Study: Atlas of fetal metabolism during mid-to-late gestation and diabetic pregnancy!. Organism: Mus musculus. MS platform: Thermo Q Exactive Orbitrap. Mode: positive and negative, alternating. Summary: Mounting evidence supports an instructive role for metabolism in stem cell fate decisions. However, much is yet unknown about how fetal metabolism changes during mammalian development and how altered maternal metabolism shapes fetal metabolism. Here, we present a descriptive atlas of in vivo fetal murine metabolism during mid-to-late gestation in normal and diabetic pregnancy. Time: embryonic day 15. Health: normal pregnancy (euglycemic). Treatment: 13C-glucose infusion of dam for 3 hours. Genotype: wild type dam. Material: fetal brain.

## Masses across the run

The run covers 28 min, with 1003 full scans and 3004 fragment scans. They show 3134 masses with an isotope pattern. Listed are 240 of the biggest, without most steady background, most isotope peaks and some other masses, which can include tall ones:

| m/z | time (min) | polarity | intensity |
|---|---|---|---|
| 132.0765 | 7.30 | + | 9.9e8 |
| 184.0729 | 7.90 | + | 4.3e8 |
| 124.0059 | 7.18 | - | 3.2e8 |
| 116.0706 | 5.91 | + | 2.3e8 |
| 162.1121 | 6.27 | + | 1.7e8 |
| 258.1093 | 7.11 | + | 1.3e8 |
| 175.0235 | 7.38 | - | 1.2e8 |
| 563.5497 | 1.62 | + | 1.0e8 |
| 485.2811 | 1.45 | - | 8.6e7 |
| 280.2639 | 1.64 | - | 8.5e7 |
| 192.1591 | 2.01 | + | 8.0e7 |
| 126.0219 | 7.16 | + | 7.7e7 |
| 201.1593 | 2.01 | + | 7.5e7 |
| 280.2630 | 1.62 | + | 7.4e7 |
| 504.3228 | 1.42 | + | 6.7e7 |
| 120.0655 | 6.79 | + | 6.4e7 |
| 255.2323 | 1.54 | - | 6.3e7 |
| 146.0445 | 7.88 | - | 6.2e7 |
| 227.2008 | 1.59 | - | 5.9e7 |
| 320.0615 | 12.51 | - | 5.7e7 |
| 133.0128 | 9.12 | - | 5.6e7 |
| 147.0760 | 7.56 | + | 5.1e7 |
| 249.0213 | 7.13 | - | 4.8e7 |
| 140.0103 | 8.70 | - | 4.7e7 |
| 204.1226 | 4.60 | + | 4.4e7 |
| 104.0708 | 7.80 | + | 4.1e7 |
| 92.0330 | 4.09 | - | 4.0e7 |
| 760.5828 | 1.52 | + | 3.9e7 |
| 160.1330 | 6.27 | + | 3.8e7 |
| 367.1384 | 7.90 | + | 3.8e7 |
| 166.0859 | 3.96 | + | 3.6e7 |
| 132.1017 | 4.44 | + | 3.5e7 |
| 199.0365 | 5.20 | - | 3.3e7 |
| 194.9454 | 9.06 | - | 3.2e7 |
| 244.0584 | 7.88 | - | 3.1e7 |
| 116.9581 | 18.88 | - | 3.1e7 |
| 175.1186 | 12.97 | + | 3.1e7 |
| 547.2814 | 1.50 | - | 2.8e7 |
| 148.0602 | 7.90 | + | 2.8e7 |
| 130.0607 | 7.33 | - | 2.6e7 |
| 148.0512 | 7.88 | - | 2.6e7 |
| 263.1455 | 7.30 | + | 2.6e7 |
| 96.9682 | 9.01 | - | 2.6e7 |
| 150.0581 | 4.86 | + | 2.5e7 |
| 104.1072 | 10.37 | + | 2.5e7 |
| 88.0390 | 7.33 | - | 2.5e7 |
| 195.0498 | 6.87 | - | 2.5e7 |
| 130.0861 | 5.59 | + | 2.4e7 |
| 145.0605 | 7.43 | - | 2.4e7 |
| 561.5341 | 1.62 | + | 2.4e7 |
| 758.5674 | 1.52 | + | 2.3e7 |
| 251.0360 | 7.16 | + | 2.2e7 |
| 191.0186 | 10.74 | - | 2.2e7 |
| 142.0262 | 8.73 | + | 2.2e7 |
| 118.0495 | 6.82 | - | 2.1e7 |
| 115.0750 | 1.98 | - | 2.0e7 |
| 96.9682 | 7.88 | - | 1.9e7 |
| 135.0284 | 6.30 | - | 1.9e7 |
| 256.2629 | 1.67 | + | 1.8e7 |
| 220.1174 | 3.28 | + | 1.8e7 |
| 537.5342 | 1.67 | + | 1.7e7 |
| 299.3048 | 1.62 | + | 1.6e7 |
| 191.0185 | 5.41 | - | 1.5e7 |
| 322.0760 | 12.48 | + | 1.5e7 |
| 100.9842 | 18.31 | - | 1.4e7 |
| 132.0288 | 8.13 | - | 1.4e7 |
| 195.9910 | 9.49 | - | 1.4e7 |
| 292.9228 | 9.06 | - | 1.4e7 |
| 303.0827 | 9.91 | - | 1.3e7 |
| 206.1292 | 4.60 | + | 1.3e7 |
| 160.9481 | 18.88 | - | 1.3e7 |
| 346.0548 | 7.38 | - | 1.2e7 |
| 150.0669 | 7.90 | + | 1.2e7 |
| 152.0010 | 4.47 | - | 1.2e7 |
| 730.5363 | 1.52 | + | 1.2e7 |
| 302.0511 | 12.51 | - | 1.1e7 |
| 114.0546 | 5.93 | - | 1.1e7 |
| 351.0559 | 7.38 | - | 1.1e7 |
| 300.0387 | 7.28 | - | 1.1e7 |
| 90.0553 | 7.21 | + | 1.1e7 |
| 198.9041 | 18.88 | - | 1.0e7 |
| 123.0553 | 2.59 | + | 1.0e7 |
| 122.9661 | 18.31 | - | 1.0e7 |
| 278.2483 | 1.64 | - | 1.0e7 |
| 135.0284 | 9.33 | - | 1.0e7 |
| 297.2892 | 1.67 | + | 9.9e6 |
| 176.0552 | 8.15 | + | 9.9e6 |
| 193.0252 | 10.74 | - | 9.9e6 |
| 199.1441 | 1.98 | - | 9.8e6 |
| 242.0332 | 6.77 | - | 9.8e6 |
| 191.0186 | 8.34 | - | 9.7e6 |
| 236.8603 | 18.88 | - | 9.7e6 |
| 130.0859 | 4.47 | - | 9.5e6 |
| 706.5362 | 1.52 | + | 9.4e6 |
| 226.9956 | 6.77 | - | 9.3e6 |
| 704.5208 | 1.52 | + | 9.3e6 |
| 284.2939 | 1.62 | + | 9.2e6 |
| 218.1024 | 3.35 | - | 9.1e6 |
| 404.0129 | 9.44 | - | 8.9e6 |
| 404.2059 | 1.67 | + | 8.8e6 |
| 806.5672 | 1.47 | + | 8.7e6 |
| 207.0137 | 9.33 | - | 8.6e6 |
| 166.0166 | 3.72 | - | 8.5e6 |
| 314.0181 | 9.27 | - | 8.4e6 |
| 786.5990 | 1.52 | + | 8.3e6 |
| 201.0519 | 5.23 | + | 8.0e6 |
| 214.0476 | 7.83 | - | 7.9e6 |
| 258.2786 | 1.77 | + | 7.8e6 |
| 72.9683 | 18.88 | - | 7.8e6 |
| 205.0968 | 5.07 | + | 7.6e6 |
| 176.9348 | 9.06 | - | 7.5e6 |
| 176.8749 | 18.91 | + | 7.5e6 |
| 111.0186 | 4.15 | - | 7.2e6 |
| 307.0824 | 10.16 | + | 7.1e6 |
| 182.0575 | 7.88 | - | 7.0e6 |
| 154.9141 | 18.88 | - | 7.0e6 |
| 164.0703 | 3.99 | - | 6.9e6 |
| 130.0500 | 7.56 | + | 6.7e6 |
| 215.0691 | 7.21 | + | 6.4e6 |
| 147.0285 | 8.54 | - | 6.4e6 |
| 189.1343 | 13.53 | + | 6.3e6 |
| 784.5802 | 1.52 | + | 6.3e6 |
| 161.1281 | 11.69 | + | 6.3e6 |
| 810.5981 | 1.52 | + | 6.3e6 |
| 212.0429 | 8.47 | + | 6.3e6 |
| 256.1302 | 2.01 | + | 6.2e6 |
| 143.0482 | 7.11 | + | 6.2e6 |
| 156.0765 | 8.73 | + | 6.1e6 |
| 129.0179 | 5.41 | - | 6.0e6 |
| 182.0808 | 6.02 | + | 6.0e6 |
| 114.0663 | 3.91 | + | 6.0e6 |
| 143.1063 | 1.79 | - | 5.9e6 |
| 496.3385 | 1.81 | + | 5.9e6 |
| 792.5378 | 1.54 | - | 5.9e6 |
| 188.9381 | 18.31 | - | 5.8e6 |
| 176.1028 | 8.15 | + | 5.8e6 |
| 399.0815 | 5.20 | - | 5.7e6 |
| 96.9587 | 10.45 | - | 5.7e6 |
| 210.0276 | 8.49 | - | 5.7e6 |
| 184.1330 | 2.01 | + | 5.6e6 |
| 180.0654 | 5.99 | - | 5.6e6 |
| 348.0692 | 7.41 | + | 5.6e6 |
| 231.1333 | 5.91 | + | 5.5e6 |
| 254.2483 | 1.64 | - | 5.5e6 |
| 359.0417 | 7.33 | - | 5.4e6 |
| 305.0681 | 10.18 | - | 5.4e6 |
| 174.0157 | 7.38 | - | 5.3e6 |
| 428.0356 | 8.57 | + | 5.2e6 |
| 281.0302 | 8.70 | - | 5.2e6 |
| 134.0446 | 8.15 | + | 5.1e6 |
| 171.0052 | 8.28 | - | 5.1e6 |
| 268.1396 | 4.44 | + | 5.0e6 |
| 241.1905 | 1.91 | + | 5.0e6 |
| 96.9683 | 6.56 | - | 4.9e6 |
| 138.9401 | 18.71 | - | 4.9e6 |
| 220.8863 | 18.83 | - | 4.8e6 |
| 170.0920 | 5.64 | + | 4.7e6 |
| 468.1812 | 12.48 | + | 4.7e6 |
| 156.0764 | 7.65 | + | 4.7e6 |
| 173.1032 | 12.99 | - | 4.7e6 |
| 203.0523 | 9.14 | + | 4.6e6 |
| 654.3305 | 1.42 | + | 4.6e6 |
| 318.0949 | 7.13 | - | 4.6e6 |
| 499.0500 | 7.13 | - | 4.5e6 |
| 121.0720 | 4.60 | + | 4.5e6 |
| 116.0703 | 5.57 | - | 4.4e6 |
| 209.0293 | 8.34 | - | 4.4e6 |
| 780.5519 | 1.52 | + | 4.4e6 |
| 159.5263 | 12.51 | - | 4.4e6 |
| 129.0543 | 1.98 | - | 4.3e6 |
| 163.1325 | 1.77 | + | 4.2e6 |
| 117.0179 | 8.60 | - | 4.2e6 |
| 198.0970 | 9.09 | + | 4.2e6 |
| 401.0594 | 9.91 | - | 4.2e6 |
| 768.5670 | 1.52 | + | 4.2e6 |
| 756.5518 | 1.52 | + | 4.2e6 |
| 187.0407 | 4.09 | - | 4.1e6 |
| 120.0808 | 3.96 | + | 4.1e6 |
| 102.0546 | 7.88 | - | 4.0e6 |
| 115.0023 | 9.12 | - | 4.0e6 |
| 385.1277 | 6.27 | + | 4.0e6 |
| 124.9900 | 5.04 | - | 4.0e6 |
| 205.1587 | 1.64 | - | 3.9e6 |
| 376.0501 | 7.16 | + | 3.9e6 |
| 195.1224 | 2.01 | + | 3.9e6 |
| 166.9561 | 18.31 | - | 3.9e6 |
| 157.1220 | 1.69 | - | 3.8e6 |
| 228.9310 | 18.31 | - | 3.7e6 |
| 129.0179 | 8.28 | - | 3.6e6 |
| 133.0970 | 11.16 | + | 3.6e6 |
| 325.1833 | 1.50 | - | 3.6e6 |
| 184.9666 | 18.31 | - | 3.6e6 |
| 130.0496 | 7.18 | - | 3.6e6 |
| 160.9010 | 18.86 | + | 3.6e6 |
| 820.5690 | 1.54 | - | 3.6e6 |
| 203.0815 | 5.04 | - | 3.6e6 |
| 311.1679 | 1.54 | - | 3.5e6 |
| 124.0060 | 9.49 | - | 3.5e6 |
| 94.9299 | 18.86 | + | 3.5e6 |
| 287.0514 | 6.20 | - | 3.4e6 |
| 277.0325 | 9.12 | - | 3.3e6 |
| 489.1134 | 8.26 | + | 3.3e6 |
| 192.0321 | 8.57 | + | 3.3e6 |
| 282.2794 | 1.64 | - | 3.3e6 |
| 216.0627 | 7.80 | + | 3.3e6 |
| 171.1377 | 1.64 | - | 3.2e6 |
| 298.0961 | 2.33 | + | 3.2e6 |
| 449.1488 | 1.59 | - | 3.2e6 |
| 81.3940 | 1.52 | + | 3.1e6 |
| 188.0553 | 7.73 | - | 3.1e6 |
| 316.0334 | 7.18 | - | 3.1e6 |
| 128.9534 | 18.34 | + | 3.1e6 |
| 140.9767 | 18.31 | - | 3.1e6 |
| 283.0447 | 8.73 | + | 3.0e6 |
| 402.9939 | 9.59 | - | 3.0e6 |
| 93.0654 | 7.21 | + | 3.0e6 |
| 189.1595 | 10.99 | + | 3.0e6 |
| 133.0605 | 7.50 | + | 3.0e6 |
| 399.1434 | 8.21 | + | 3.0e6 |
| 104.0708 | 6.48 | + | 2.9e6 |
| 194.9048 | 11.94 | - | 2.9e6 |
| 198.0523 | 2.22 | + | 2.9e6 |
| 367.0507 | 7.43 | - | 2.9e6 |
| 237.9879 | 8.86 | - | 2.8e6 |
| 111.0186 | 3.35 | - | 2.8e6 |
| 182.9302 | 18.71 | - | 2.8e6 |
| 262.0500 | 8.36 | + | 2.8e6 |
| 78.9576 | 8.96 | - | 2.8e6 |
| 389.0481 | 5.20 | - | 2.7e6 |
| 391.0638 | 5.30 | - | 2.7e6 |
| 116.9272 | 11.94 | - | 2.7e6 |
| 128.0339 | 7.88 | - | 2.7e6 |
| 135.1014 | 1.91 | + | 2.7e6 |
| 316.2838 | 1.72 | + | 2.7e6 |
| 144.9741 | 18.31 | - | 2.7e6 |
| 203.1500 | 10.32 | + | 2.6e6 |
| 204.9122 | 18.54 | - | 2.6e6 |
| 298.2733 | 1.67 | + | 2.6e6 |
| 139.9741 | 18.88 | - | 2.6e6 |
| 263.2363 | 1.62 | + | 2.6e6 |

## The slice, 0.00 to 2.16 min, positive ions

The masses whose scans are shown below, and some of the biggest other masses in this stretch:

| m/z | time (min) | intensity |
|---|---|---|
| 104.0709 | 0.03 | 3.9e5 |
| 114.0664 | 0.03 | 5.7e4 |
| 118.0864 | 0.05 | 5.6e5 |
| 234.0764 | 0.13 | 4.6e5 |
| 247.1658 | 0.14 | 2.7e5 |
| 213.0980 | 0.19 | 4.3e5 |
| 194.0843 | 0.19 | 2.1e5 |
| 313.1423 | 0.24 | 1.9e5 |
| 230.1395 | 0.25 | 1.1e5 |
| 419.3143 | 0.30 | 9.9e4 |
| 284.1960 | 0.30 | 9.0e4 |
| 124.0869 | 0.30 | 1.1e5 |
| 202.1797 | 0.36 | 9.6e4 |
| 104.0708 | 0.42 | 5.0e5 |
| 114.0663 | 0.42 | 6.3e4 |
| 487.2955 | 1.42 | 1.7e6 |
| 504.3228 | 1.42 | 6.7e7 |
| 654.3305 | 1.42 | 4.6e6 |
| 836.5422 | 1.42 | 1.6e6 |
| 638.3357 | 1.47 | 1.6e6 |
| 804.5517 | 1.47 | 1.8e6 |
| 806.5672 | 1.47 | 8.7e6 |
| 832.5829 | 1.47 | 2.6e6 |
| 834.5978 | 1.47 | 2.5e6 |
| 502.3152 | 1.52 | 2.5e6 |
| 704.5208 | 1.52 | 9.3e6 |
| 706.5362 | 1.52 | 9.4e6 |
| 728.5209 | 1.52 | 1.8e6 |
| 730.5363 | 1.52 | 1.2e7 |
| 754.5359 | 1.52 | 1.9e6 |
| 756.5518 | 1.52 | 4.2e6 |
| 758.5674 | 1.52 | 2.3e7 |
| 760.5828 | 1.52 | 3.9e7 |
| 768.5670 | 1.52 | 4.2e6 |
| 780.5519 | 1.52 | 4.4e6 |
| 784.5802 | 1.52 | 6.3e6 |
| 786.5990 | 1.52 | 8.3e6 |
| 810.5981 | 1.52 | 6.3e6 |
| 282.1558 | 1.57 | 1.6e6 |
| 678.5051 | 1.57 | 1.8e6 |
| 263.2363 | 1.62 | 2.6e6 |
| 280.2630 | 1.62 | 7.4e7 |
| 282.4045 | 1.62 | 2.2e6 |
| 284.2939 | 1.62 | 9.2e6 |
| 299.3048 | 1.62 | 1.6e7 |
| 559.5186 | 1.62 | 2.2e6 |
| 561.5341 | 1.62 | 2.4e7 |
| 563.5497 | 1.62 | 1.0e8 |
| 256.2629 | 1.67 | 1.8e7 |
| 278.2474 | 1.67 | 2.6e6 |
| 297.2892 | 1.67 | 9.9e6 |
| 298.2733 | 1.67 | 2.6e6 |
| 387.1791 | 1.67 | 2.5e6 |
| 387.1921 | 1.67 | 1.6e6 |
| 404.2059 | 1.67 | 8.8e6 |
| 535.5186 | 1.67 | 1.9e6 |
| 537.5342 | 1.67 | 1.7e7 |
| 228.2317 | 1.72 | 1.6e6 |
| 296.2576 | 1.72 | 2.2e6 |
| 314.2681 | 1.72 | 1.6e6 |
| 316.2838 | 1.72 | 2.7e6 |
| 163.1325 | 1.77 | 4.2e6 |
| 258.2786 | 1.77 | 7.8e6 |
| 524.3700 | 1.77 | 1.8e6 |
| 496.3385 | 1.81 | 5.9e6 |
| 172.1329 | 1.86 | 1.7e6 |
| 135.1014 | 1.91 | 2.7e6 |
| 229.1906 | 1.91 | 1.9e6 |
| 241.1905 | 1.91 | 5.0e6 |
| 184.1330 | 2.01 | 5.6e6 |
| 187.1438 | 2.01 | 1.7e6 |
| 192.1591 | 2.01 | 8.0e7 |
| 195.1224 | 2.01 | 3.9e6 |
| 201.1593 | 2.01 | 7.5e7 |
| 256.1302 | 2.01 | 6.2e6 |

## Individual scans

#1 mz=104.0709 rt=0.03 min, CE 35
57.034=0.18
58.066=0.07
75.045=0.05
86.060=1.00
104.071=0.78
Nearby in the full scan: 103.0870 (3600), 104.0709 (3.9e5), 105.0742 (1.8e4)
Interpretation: Tentatively 3-aminoisobutanoic acid, CC(CN)C(=O)O or a related isomer (C4H9NO2, [M+H]+).
Annotated peaks: 104.071 precursor | 86.060 C4H8NO+ | 75.045 C3H7O2+ | 58.066 C3H8N+ | 57.034 C3H5O+
Structure candidates for C4H9NO2 [M+H]+, most likely first: 3-aminoisobutanoic acid, CC(CN)C(=O)O: 40% | other: 60%

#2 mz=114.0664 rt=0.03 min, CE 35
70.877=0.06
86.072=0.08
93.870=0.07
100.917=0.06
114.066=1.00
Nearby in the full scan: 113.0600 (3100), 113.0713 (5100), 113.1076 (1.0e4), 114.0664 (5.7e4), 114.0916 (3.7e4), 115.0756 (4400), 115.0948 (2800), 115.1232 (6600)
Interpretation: Tentative composition C4H8N3O+. This scan alone may not settle the call.

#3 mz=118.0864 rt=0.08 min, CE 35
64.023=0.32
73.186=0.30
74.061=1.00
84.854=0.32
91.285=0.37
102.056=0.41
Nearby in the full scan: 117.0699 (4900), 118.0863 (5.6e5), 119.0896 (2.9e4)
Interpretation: Composition C5H12NO2+; not identified further. This scan alone may not settle the call.

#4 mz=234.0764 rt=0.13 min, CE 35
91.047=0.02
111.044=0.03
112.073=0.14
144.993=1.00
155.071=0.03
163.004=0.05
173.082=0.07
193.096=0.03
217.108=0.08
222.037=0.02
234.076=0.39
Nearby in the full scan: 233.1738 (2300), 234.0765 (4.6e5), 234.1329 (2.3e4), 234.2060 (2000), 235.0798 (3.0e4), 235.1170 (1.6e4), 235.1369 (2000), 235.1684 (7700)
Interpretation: Tentatively C[N+](C)(CCO)CCCS(=O)(=O)[O-] (C7H17NO4S, [M+Na]+). Likely class: Organic sulfonic acids and derivatives.
Annotated peaks: 234.076 precursor | 163.004 C3H8NaO4S+ | 144.993 C3H6NaO3S+ | 112.073 C4H11NNaO+
Structure candidates for C7H17NO4S [M+Na]+, most likely first: C[N+](C)(CCO)CCCS(=O)(=O)[O-]: 59% | other: 41%

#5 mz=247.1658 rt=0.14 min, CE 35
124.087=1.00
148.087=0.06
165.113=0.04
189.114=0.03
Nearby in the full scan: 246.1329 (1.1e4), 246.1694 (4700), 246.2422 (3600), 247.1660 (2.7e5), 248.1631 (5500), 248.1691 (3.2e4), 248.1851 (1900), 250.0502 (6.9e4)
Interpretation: Tentative composition C12H19N6+.
Annotated peaks: 148.087 C8H10N3+ | 124.087 C6H10N3+

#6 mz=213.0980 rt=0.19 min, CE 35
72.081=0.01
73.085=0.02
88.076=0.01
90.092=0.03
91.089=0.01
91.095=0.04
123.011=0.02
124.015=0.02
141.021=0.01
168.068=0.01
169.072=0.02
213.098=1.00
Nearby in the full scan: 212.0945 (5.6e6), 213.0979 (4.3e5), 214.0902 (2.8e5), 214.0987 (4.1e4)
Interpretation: Composition C7H18NO4S+; not identified further. What was isolated is the M+1 isotope of that ion.

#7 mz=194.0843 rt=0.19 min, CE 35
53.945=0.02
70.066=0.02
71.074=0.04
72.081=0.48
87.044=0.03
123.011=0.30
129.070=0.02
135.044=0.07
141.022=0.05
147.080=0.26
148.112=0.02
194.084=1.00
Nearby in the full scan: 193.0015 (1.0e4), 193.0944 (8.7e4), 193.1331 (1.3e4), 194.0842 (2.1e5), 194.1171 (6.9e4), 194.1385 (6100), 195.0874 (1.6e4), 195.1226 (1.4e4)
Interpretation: Tentative composition C7H16NO3S+.
Annotated peaks: 194.084 precursor | 123.011 C3H7O3S+ | 87.044 C4H7O2+ | 72.081 C4H10N+ | 70.066 C4H8N+

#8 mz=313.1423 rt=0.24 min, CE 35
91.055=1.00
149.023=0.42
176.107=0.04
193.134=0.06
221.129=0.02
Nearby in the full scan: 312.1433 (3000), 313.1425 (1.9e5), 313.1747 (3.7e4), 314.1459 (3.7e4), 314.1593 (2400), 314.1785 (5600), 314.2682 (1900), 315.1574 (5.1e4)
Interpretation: [M+H]+ of C19H20O4; probably Benzyl butyl phthalate, CCCCOC(=O)c1ccccc1C(=O)OCc1ccccc1 or a near isomer. Likely class: Benzene and substituted derivatives.
Annotated peaks: 149.023 C8H5O3+ | 91.055 C7H7+

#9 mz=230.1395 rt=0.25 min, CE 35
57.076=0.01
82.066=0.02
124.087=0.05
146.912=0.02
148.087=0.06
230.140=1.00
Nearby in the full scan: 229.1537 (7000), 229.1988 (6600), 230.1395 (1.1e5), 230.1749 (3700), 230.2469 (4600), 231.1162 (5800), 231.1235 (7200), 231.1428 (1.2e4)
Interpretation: Composition C12H16N5+; not identified further. Likely class: Diazines. This scan alone may not settle the call.
Annotated peaks: 230.140 precursor | 148.087 C8H10N3+ | 124.087 C6H10N3+ | 82.066 C5H8N+

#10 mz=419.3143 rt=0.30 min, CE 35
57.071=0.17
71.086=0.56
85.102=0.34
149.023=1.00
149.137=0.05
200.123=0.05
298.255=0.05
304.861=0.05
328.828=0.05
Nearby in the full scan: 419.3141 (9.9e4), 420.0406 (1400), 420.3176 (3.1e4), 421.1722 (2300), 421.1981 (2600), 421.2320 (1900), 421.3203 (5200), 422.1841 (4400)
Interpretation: Likely formula C26H42O4 ([M+H]+, ion C26H43O4+). Likely class: Benzene and substituted derivatives.
Annotated peaks: 149.023 C8H5O3+ | 85.102 C6H13+ | 71.086 C5H11+ | 57.071 C4H9+

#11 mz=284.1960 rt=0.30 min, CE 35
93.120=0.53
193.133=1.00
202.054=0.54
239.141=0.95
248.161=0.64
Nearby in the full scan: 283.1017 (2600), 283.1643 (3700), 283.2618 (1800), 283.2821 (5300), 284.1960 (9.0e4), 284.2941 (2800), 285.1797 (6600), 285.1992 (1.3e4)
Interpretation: Tentative composition C14H26N3O3+. This scan alone may not settle the call.

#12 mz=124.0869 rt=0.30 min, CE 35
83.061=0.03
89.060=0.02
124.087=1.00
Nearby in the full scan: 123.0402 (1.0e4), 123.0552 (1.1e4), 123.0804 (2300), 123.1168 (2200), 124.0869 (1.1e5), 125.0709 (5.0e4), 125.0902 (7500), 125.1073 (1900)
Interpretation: Tentative composition C6H10N3+. This scan alone may not settle the call.
Annotated peaks: 124.087 precursor | 83.061 C4H7N2+

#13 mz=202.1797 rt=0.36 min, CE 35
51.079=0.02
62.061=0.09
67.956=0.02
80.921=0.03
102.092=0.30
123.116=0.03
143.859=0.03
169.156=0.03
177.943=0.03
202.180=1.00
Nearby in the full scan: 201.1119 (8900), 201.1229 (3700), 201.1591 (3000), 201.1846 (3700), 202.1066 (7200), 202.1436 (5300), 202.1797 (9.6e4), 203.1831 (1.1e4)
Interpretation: [M+H]+ of C11H23NO2, probably 4-Hydroxy-1-(2-hydroxyethyl)-2,2,6,6-tetramethylpiperidine, CC1(C)CC(O)CC(C)(C)N1CCO. Likely class: Piperidines.
Annotated peaks: 202.180 precursor | 123.116 C9H15+ | 102.092 C5H12NO+ | 62.061 C2H8NO+
Structure candidates for C11H23NO2 [M+H]+, most likely first: 4-Hydroxy-1-(2-hydroxyethyl)-2,2,6,6-tetramethylpiperidine, CC1(C)CC(O)CC(C)(C)N1CCO: 75% | 1-(2-hydroxyethyl)-2,2,5,6-tetramethylpiperidin-4-ol, CC1C(O)CC(C)(C)N(CCO)C1C: 4% | 1-(2-hydroxyethyl)-2,2,5,5-tetramethylpiperidin-4-ol, CC1(C)CN(CCO)C(C)(C)CC1O: 4% | other: 17%

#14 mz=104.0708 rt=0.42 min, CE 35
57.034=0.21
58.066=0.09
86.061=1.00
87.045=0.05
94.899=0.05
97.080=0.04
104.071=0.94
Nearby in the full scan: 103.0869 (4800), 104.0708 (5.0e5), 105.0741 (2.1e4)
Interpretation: Tentatively 3-aminoisobutanoic acid, CC(CN)C(=O)O or a related isomer (C4H9NO2, [M+H]+).
Annotated peaks: 104.071 precursor | 87.045 C4H7O2+ | 86.061 C4H8NO+ | 58.066 C3H8N+ | 57.034 C3H5O+
Structure candidates for C4H9NO2 [M+H]+, most likely first: 3-aminoisobutanoic acid, CC(CN)C(=O)O: 40% | other: 60%

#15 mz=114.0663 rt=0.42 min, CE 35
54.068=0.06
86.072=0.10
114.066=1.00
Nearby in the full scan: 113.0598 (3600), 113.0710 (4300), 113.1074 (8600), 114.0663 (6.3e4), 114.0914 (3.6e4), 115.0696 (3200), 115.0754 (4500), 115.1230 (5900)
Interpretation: Likely formula C4H7N3O ([M+H]+, ion C4H8N3O+). This scan alone may not settle the call.
Annotated peaks: 114.066 precursor | 86.072 C3H8N3+
Structure candidates for C4H7N3O [M+H]+, most likely first: Creatinine, CN1CC(=O)NC1=N: 37% | other: 63%

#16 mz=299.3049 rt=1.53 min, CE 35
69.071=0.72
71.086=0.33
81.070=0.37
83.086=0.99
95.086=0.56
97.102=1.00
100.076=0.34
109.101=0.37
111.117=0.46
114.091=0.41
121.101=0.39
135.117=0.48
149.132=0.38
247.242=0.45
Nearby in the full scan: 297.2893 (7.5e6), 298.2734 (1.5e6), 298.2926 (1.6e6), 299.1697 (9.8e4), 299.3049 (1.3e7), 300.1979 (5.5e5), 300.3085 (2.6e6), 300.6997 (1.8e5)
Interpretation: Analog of FA 18:1 amide; mass difference +17.0265, +H3N. (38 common, 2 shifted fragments) Ion formula C18H39N2O+. Most simply ammonia added, most simply the ammonium adduct of the same compound, position undetermined.
Annotated peaks: 149.132 C11H17+ | 135.117 C10H15+ | 121.101 C9H13+ | 114.091 C6H12NO+ | 111.117 C8H15+ | 109.101 C8H13+ | 100.076 C5H10NO+ | 97.102 C7H13+ | 95.086 C7H11+ | 83.086 C6H11+ | 81.070 C6H9+ | 71.086 C5H11+ | 69.071 C5H9+

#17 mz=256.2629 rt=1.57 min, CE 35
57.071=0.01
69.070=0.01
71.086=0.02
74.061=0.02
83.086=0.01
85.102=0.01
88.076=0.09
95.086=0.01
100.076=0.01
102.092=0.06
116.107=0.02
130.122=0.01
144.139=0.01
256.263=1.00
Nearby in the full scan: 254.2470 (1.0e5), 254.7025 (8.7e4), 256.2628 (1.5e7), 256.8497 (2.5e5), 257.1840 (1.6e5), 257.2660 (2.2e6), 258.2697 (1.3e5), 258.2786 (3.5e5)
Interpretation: Palmitamide, C16H33NO, [M+H]+, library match (level 2). SMILES CCCCCCCCCCCCCCCC(N)=O The spectrum does not place double bonds or branches. Class: Fatty Acyls.
Annotated peaks: 256.263 precursor | 144.139 C8H18NO+ | 130.122 C7H16NO+ | 116.107 C6H14NO+ | 102.092 C5H12NO+ | 100.076 C5H10NO+ | 95.086 C7H11+ | 88.076 C4H10NO+ | 85.102 C6H13+ | 83.086 C6H11+ | 74.061 C3H8NO+ | 71.086 C5H11+ | 69.070 C5H9+ | 57.071 C4H9+

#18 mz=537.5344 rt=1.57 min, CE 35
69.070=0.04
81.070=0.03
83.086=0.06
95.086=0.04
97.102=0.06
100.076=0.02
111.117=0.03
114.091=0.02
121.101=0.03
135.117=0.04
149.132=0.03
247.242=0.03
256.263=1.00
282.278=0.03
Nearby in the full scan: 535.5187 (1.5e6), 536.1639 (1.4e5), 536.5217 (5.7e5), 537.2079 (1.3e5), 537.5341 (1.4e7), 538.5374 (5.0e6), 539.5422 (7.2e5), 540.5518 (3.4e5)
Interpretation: Composition C34H69N2O2+; not identified further. Likely class: Fatty Acyls.
Annotated peaks: 256.263 C16H34NO+ | 97.102 C7H13+ | 83.086 C6H11+

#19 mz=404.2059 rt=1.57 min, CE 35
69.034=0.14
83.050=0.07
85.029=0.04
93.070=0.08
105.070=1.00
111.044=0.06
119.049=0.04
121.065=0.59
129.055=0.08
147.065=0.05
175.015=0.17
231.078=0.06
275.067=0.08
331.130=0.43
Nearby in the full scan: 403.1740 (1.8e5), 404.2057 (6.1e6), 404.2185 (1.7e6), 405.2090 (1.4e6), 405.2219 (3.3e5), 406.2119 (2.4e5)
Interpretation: Likely formula C22H26O6 ([M+NH4]+, ion C22H30NO6+).
Annotated peaks: 147.065 C6H11O4+ | 129.055 C6H9O3+ | 121.065 C8H9O+ | 119.049 C8H7O+ | 111.044 C6H7O2+ | 105.070 C8H9+ | 93.070 C7H9+ | 83.050 C5H7O+ | 69.034 C4H5O+
Structure candidates for C22H26O6 [M+NH4]+, most likely first: Cc1ccc(C2OC3COC(c4ccc(C)cc4)OC3C(C(O)CO)O2)cc1: 47% | Cc1ccc(C2OCC(C(O)C(O)C3COC(c4ccc(C)cc4)O3)O2)cc1: 9% | Cc1ccccc1C1OC2COC(c3ccccc3C)OC2C(C(O)CO)O1: 4% | Cc1ccc(C2OCC(C3OC(c4ccc(C)cc4)OC3C(O)CO)O2)cc1: 3% | other: 37%

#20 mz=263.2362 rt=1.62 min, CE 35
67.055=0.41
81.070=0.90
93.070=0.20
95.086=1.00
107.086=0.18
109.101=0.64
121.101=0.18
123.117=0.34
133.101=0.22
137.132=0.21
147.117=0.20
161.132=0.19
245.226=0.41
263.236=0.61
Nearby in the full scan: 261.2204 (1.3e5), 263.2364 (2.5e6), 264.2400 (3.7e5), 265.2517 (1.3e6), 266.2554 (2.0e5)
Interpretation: Composition C18H31O+; not identified further. Likely class: Fatty Acyls.
Annotated peaks: 263.236 precursor | 245.226 C18H29+ | 161.132 C12H17+ | 147.117 C11H15+ | 137.132 C10H17+ | 133.101 C10H13+ | 123.117 C9H15+ | 121.101 C9H13+ | 109.101 C8H13+ | 107.086 C8H11+ | 95.086 C7H11+ | 93.070 C7H9+ | 81.070 C6H9+ | 67.055 C5H7+

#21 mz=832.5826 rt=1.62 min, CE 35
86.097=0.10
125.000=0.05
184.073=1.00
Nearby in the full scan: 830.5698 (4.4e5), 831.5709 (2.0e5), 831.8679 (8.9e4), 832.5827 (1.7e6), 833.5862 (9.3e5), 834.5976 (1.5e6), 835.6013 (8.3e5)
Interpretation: Likely formula C48H82NO8P ([M+H]+, ion C48H83NO8P+). Likely class: Glycerophospholipids.
Annotated peaks: 184.073 C5H15NO4P+ | 125.000 C2H6O4P+ | 86.097 C5H12N+

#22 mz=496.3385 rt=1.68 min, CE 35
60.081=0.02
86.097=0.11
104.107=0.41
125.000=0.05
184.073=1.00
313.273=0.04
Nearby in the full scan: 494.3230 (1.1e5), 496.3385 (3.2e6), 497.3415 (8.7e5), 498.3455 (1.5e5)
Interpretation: [M+H]+ of LPC 16:0, C24H50NO7P (rule-based lipid annotation).
Annotated peaks: 184.073 C5H15NO4P+ | 125.000 C2H6O4P+ | 104.107 C5H14NO+ | 86.097 C5H12N+

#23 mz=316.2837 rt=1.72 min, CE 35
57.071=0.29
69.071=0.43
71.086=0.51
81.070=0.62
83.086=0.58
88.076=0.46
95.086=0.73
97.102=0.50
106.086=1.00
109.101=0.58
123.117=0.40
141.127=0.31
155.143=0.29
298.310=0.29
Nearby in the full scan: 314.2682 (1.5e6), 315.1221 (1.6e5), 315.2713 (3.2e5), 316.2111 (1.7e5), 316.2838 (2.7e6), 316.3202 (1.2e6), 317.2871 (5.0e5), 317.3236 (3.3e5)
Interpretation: Composition C18H38NO3+; not identified further.
Annotated peaks: 155.143 C10H19O+ | 141.127 C9H17O+ | 123.117 C9H15+ | 109.101 C8H13+ | 97.102 C7H13+ | 95.086 C7H11+ | 83.086 C6H11+ | 81.070 C6H9+ | 71.086 C5H11+ | 69.071 C5H9+ | 57.071 C4H9+

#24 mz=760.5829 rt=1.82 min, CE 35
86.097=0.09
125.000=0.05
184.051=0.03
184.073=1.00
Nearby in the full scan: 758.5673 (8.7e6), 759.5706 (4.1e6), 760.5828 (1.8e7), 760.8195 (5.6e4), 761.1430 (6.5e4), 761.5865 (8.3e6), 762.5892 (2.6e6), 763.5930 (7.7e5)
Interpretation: Level 3: PC 34:1 | C42H82NO8P | [M+H]+.
Annotated peaks: 184.073 C5H15NO4P+ | 125.000 C2H6O4P+ | 86.097 C5H12N+

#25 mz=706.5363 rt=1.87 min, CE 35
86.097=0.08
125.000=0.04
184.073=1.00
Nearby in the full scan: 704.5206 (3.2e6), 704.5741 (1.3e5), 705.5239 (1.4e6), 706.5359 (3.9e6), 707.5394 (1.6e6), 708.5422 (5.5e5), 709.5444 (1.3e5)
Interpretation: PC 30:0, C38H76NO8P, [M+H]+; phosphatidylcholine by its class-specific fragments.
Annotated peaks: 184.073 C5H15NO4P+ | 125.000 C2H6O4P+ | 86.097 C5H12N+

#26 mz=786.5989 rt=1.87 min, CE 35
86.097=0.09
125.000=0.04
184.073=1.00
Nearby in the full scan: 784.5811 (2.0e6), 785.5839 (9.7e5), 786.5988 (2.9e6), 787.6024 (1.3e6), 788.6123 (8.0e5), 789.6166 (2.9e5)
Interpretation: Fragments are those of a phosphatidylcholine. Mass fits PC 36:2, C44H84NO8P, as [M+H]+.
Annotated peaks: 184.073 C5H15NO4P+ | 125.000 C2H6O4P+ | 86.097 C5H12N+

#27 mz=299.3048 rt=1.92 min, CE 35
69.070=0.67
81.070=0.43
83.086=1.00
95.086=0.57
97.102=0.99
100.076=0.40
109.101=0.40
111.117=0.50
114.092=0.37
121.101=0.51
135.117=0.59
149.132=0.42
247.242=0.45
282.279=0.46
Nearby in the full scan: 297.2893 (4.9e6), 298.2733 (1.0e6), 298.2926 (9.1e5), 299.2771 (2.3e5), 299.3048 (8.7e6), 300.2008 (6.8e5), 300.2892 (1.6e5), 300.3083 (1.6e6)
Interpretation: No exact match. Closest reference: FA 18:1 amide ([M+H]+ 282.2791), shifted by +17.0265 (+H3N). 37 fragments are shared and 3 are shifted. Ion formula C18H39N2O+. Reads as ammonia added, most simply the ammonium adduct of the same compound.
Annotated peaks: 282.279 C18H36NO+ | 149.132 C11H17+ | 135.117 C10H15+ | 121.101 C9H13+ | 114.092 C6H12NO+ | 111.117 C8H15+ | 109.101 C8H13+ | 100.076 C5H10NO+ | 97.102 C7H13+ | 95.086 C7H11+ | 83.086 C6H11+ | 81.070 C6H9+ | 69.070 C5H9+

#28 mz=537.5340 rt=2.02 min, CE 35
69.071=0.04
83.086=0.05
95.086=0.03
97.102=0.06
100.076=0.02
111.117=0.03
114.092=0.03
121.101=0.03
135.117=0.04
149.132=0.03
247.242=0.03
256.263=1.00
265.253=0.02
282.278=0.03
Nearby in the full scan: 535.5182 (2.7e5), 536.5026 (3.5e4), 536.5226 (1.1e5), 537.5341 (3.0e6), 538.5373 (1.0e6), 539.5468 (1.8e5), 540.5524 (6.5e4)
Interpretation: Composition C34H69N2O2+; not identified further. Likely class: Fatty Acyls.
Annotated peaks: 256.263 C16H34NO+ | 97.102 C7H13+ | 83.086 C6H11+

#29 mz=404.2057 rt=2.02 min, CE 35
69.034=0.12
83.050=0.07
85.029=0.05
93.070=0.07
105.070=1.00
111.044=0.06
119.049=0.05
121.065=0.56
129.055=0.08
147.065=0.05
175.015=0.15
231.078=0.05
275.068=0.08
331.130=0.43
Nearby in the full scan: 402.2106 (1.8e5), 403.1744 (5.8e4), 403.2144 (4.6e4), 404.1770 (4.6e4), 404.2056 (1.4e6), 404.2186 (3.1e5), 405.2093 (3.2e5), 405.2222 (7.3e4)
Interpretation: Likely formula C22H26O6 ([M+NH4]+, ion C22H30NO6+).
Annotated peaks: 147.065 C6H11O4+ | 129.055 C6H9O3+ | 121.065 C8H9O+ | 119.049 C8H7O+ | 111.044 C6H7O2+ | 105.070 C8H9+ | 93.070 C7H9+ | 85.029 C4H5O2+ | 83.050 C5H7O+ | 69.034 C4H5O+
Structure candidates for C22H26O6 [M+NH4]+, most likely first: Cc1ccc(C2OC3COC(c4ccc(C)cc4)OC3C(C(O)CO)O2)cc1: 47% | Cc1ccc(C2OCC(C(O)C(O)C3COC(c4ccc(C)cc4)O3)O2)cc1: 9% | Cc1ccccc1C1OC2COC(c3ccccc3C)OC2C(C(O)CO)O1: 4% | Cc1ccc(C2OCC(C3OC(c4ccc(C)cc4)OC3C(O)CO)O2)cc1: 3% | other: 37%

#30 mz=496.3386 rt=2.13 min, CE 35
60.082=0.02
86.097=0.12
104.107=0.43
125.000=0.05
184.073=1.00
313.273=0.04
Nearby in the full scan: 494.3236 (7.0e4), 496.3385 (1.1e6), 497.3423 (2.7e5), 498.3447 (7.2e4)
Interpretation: [M+H]+ of LPC 16:0, C24H50NO7P (rule-based lipid annotation). Branching and the place of the chain on the backbone are not determined.
Annotated peaks: 184.073 C5H15NO4P+ | 125.000 C2H6O4P+ | 104.107 C5H14NO+ | 86.097 C5H12N+

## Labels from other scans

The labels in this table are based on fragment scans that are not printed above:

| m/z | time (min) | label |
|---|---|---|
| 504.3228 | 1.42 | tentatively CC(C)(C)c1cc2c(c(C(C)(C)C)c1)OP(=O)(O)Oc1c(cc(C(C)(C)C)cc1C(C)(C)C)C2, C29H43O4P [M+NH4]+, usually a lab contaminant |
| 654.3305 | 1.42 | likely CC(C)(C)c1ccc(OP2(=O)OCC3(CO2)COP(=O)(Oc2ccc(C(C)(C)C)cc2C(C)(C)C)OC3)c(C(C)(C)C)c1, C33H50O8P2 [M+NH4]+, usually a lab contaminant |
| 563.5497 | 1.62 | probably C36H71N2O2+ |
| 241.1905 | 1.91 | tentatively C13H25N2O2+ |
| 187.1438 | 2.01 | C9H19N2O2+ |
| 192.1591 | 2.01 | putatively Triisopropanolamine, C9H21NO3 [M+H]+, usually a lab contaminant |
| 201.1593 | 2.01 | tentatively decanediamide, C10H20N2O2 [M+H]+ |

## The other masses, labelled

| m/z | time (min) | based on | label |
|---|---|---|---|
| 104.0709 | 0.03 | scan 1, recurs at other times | tentatively 3-aminoisobutanoic acid or an isomer, C4H9NO2 [M+H]+ (perhaps background, or a peak's tail) |
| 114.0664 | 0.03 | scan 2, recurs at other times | tentatively C4H8N3O+ (perhaps background, or a peak's tail) |
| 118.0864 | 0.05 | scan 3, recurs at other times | probably C5H12NO2+ (perhaps background, or a peak's tail) |
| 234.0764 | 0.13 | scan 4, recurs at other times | tentatively C[N+](C)(CCO)CCCS(=O)(=O)[O-], C7H17NO4S [M+Na]+, usually a lab contaminant (perhaps background, or a peak's tail) |
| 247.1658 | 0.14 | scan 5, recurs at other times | tentatively C12H19N6+ (perhaps background, or a peak's tail) |
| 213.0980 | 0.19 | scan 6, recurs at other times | perhaps an isotope peak of C7H18NO4S+ (perhaps background, or a peak's tail) |
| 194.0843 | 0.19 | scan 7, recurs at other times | tentatively C7H16NO3S+ (perhaps background, or a peak's tail) |
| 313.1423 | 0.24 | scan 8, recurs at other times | likely Benzyl butyl phthalate or an isomer, C19H20O4 [M+H]+, usually a lab contaminant (perhaps background, or a peak's tail) |
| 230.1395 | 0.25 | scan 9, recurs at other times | probably C12H16N5+ (perhaps background, or a peak's tail) |
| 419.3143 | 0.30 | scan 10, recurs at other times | probably C26H42O4 [M+H]+ (perhaps background, or a peak's tail) |
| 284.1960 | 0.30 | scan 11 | tentatively C14H26N3O3+ |
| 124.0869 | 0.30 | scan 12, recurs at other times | tentatively C6H10N3+ (perhaps background, or a peak's tail) |
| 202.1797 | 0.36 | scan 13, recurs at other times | likely 4-Hydroxy-1-(2-hydroxyethyl)-2,2,6,6-tetramethylpiperidine, C11H23NO2 [M+H]+, usually a lab contaminant (perhaps background, or a peak's tail) |
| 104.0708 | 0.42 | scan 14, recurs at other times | tentatively 3-aminoisobutanoic acid or an isomer, C4H9NO2 [M+H]+ (perhaps background, or a peak's tail) |
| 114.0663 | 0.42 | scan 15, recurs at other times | probably C4H7N3O [M+H]+ (perhaps background, or a peak's tail) |
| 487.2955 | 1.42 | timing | probably [M+H]+ of the molecule that gives 504.3228 (C29H43O4P), usually a lab contaminant |
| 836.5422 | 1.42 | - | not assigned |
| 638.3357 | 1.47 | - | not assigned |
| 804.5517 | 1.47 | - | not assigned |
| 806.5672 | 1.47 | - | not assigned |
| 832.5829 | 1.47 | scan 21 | probably C48H82NO8P [M+H]+ |
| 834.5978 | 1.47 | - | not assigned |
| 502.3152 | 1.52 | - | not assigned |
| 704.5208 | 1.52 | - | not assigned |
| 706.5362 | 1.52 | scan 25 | PC 30:0, C38H76NO8P [M+H]+ |
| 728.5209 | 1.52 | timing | probably [M+Na]+ of the molecule that gives 706.5362 (PC 30:0) |
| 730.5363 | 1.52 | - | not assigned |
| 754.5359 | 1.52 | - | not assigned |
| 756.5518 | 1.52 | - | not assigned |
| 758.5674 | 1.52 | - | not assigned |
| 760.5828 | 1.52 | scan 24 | PC 34:1, C42H82NO8P [M+H]+ |
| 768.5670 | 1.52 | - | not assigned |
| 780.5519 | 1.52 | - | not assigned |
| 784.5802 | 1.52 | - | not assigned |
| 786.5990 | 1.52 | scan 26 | PC 36:2, C44H84NO8P [M+H]+ |
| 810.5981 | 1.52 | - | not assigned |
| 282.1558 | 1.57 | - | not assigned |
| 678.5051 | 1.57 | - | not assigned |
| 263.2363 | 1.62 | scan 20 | C18H31O+ |
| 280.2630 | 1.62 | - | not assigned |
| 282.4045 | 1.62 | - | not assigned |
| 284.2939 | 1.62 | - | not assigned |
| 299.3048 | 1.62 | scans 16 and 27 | C18H39N2O+ |
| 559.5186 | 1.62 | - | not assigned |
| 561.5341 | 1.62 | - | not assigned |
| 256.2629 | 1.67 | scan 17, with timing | putatively Palmitamide or an isomer, C16H33NO [M+H]+, usually a lab contaminant, though it may just be an in-source fragment of the molecule that gives 537.5342 (C34H69N2O2+) |
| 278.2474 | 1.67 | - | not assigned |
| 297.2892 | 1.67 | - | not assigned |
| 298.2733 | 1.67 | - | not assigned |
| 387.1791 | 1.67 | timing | probably [M+H]+ of the molecule that gives 404.2059 (C22H26O6) |
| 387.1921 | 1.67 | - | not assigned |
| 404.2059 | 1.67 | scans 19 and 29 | probably C22H26O6 [M+NH4]+ |
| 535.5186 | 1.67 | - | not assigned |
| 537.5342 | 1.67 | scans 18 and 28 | C34H69N2O2+ |
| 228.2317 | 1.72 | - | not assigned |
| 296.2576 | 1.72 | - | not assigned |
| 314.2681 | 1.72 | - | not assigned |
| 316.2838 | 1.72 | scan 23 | C18H38NO3+ |
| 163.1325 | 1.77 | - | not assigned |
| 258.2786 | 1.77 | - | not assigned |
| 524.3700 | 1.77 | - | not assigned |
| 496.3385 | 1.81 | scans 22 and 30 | LPC 16:0, C24H50NO7P [M+H]+ |
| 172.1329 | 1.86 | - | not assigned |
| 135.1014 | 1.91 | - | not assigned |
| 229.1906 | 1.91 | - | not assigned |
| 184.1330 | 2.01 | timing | probably [M+H-NH3]+ of the molecule that gives 201.1593 (tentatively decanediamide) |
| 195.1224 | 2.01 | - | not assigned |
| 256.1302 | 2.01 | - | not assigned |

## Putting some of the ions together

- At 1.42 min, 2 masses probably come from one molecule, tentatively CC(C)(C)c1cc2c(c(C(C)(C)C)c1)OP(=O)(O)Oc1c(cc(C(C)(C)C)cc1C(C)(C)C)C2 (C29H43O4P), usually a lab contaminant: 504.3228 [M+NH4]+ and 487.2955 [M+H]+.
- At 1.52 min, 2 masses probably come from one molecule, PC 30:0 (C38H76NO8P): 706.5362 [M+H]+ and 728.5209 [M+Na]+.
- At 1.67 min, 2 masses probably come from one molecule, C22H26O6: 404.2059 [M+NH4]+ and 387.1791 [M+H]+.
- At 2.01 min, 2 masses probably come from one molecule, tentatively decanediamide (C10H20N2O2): 201.1593 [M+H]+ and 184.1330 [M+H-NH3]+.